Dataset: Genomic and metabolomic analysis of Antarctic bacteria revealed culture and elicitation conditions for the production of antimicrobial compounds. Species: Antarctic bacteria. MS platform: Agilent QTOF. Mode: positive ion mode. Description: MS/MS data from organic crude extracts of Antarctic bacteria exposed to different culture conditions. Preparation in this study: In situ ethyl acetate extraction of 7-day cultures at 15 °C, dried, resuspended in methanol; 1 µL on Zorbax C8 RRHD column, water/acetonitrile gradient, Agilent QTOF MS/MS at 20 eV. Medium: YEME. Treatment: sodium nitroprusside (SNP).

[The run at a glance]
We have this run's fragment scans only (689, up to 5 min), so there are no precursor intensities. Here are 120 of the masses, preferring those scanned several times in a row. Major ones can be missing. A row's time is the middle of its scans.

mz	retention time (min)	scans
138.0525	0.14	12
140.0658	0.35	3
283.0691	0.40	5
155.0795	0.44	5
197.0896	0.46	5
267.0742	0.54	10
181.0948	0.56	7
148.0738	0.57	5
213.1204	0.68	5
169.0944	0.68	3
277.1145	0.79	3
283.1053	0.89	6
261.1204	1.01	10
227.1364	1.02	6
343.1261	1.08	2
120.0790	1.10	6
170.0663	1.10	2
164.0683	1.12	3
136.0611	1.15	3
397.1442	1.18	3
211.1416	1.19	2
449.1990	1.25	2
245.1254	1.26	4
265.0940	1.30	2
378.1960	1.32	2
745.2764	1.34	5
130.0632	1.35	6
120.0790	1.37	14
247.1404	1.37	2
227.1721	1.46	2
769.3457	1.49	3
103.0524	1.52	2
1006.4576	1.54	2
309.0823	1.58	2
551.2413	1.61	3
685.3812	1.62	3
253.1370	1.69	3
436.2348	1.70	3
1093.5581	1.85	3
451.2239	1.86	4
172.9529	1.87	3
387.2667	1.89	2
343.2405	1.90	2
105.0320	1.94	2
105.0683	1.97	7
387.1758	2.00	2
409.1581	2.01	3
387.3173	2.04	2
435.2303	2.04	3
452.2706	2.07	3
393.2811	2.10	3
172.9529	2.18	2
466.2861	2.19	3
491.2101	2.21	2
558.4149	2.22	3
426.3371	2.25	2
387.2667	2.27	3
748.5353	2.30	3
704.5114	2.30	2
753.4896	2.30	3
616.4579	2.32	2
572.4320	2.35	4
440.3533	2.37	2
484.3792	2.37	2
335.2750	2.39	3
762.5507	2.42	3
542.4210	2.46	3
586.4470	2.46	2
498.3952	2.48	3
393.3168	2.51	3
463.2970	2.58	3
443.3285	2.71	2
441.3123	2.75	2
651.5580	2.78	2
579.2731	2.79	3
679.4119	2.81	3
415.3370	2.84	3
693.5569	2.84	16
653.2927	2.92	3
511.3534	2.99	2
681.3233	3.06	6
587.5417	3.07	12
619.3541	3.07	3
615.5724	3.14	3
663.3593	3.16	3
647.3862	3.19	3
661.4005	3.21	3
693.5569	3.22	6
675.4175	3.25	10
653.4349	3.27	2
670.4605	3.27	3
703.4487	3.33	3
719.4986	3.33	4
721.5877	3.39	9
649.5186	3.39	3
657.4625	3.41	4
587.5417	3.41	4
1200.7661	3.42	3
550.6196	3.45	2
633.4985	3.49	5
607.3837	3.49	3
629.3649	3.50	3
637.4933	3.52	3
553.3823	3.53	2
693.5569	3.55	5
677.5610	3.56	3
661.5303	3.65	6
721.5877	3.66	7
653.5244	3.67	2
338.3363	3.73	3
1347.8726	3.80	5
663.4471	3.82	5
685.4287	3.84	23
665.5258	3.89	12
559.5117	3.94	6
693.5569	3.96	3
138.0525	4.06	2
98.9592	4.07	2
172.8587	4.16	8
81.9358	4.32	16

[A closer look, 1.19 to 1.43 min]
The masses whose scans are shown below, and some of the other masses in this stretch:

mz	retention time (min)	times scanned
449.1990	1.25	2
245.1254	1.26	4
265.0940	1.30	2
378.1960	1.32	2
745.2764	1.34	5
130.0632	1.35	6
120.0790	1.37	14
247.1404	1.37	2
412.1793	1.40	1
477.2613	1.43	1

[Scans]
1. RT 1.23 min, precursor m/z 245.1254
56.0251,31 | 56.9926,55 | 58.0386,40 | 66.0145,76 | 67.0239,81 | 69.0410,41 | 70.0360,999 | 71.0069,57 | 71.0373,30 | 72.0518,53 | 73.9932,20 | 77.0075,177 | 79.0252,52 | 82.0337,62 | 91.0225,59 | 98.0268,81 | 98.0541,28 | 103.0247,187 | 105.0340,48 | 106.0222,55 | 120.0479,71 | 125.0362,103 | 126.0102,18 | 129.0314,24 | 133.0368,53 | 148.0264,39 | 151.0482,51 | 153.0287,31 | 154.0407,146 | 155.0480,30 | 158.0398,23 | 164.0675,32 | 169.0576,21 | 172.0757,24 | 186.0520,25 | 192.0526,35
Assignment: Composition C14H17N2O2+; not identified further. This scan alone may not settle the call. Much of the strong signal is not assigned to this ion.

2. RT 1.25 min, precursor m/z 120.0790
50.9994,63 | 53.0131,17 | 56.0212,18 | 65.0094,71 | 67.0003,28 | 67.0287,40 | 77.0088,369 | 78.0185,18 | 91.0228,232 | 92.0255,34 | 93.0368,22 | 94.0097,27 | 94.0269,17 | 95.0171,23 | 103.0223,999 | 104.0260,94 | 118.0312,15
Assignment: Tentative composition C8H10N+. This scan alone may not settle the call. Much of the strong signal is not assigned to this ion.

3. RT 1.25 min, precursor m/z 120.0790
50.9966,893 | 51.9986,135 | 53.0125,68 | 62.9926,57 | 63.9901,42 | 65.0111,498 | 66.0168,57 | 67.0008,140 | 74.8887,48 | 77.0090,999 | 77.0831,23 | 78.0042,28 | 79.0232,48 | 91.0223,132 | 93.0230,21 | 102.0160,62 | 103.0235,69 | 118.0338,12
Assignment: Tentative composition C8H10N+. This scan alone may not settle the call. Much of the strong signal is not assigned to this ion.

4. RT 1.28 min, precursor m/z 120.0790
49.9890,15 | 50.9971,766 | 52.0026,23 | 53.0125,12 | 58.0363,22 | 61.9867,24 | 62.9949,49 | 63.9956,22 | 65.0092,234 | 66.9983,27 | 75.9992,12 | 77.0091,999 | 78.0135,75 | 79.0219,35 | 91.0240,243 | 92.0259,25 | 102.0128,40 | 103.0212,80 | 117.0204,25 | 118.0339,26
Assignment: Tentative composition C8H10N+. This scan alone may not settle the call. Much of the strong signal is not assigned to this ion.

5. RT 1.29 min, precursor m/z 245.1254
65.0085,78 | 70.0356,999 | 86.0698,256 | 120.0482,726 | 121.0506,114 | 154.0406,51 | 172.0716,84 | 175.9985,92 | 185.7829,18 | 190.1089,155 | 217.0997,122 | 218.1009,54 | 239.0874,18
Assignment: Tentative composition C14H17N2O2+. This scan alone may not settle the call.

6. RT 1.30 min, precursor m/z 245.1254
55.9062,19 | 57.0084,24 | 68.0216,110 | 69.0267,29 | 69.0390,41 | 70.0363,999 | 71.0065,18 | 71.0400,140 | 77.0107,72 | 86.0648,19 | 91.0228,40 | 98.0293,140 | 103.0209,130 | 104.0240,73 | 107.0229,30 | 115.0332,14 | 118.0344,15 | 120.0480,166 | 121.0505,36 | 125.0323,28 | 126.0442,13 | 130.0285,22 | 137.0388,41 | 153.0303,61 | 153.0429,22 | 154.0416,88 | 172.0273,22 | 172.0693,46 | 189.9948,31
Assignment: Tentative composition C14H17N2O2+. This scan alone may not settle the call. Much of the strong signal is not assigned to this ion.

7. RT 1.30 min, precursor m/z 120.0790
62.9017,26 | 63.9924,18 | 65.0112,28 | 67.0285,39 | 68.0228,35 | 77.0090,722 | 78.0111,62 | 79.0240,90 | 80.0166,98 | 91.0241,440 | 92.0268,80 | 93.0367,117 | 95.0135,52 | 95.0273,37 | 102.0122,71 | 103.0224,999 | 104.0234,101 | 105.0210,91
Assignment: Tentative composition C8H10N+. This scan alone may not settle the call. Much of the strong signal is not assigned to this ion.

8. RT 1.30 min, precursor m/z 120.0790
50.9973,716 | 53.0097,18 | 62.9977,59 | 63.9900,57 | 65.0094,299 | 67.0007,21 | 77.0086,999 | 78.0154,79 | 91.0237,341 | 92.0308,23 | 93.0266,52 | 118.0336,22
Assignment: Tentative composition C8H10N+. This scan alone may not settle the call. Much of the strong signal is not assigned to this ion.

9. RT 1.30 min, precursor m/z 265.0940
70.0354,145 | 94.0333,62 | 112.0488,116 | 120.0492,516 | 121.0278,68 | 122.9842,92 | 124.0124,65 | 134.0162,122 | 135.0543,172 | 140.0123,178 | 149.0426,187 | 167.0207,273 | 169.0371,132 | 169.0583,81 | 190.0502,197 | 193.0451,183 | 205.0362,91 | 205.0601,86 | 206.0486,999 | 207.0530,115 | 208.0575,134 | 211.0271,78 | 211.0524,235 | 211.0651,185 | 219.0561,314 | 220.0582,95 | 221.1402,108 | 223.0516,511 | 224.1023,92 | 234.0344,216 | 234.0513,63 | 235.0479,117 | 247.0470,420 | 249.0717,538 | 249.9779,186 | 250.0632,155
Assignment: Tentative composition C16H13N2O2+. This scan alone may not settle the call.

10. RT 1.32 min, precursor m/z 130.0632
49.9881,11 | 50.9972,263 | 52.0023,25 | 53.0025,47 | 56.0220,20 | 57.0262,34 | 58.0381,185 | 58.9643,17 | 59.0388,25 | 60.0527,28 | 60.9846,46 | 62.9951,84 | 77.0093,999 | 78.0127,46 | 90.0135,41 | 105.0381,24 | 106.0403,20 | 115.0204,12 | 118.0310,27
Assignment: Tentative composition C9H8N+. This scan alone may not settle the call. Much of the strong signal is not assigned to this ion.

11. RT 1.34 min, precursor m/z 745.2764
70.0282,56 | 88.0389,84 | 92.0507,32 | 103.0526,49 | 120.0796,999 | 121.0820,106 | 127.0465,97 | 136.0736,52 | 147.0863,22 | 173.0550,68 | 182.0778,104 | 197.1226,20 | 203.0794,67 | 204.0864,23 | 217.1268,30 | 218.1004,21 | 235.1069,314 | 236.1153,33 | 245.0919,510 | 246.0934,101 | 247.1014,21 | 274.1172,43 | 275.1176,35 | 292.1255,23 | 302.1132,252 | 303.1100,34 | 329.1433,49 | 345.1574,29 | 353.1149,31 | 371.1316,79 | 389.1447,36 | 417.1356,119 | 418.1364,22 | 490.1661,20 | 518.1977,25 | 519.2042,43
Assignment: Low-mass fragments fit 88.0389 C3H6NO2+, 70.0282 C3H4NO+.

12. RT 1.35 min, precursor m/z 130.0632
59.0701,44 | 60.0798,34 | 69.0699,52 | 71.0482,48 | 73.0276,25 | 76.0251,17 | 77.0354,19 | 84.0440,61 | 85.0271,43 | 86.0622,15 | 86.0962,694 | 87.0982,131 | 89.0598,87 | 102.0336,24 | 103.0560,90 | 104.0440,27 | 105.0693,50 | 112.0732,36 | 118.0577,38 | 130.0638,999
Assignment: Composition C9H8N+; not identified further. This scan alone may not settle the call.

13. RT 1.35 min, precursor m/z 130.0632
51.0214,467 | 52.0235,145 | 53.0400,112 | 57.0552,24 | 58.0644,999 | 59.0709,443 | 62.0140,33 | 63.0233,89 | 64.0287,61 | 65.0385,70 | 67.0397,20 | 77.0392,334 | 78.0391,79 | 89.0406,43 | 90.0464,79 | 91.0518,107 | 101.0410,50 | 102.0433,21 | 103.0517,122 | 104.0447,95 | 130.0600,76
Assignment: Tentative composition C9H8N+. This scan alone may not settle the call.

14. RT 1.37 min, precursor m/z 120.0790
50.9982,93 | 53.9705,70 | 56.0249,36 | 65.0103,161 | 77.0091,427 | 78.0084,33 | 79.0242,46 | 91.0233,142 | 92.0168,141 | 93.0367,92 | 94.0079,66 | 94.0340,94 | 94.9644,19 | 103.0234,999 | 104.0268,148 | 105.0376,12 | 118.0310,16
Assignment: Tentative composition C8H10N+. This scan alone may not settle the call. Much of the strong signal is not assigned to this ion.

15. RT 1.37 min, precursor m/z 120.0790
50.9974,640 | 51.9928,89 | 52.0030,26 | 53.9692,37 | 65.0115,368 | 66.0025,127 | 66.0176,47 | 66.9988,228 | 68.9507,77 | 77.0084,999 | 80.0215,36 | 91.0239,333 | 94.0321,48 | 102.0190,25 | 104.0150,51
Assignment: Tentative composition C8H10N+. This scan alone may not settle the call. Much of the strong signal is not assigned to this ion.

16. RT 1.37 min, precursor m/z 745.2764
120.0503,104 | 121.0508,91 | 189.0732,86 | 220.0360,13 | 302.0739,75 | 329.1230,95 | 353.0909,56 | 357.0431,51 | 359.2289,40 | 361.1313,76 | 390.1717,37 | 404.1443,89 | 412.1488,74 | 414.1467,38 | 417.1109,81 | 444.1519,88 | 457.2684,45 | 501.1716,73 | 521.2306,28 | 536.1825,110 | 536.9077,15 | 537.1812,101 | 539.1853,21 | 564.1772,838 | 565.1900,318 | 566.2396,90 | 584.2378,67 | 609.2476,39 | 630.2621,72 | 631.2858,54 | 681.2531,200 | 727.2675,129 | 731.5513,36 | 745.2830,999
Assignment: Tentative formulas, best first: C36H45N2O15+ 0.14. Mass differences fit H2O to 727.2675.

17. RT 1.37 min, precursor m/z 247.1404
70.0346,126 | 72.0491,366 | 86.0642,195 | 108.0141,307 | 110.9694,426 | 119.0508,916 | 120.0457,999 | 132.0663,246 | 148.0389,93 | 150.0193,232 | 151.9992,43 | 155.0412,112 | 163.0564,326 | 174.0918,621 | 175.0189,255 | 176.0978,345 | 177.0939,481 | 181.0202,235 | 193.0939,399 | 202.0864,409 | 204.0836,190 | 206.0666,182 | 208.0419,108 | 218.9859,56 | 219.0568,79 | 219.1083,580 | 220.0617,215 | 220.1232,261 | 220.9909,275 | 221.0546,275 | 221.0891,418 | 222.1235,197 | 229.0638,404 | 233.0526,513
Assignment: Tentative composition C14H19N2O2+. This scan alone may not settle the call. Much of the strong signal is not assigned to this ion.

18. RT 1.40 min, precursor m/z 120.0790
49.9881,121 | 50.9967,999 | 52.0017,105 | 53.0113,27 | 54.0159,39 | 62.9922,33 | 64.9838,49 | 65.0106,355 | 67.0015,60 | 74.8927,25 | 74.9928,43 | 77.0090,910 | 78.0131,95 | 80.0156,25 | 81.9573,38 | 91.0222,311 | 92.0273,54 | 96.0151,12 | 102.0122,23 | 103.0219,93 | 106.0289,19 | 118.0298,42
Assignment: Tentative composition C8H10N+. This scan alone may not settle the call. Much of the strong signal is not assigned to this ion.

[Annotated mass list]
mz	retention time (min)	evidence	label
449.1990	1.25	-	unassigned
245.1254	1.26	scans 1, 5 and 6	probably C14H17N2O2+ (the spectrum may be mixed)
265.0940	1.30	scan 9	tentatively C16H13N2O2+
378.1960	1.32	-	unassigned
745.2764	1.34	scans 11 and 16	unassigned
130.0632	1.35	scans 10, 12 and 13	tentatively C9H8N+ (the spectrum may be mixed)
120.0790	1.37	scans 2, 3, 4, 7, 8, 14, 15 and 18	tentatively C8H10N+ (the spectrum may be mixed)
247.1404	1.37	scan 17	tentatively C14H19N2O2+ (the spectrum may be mixed)
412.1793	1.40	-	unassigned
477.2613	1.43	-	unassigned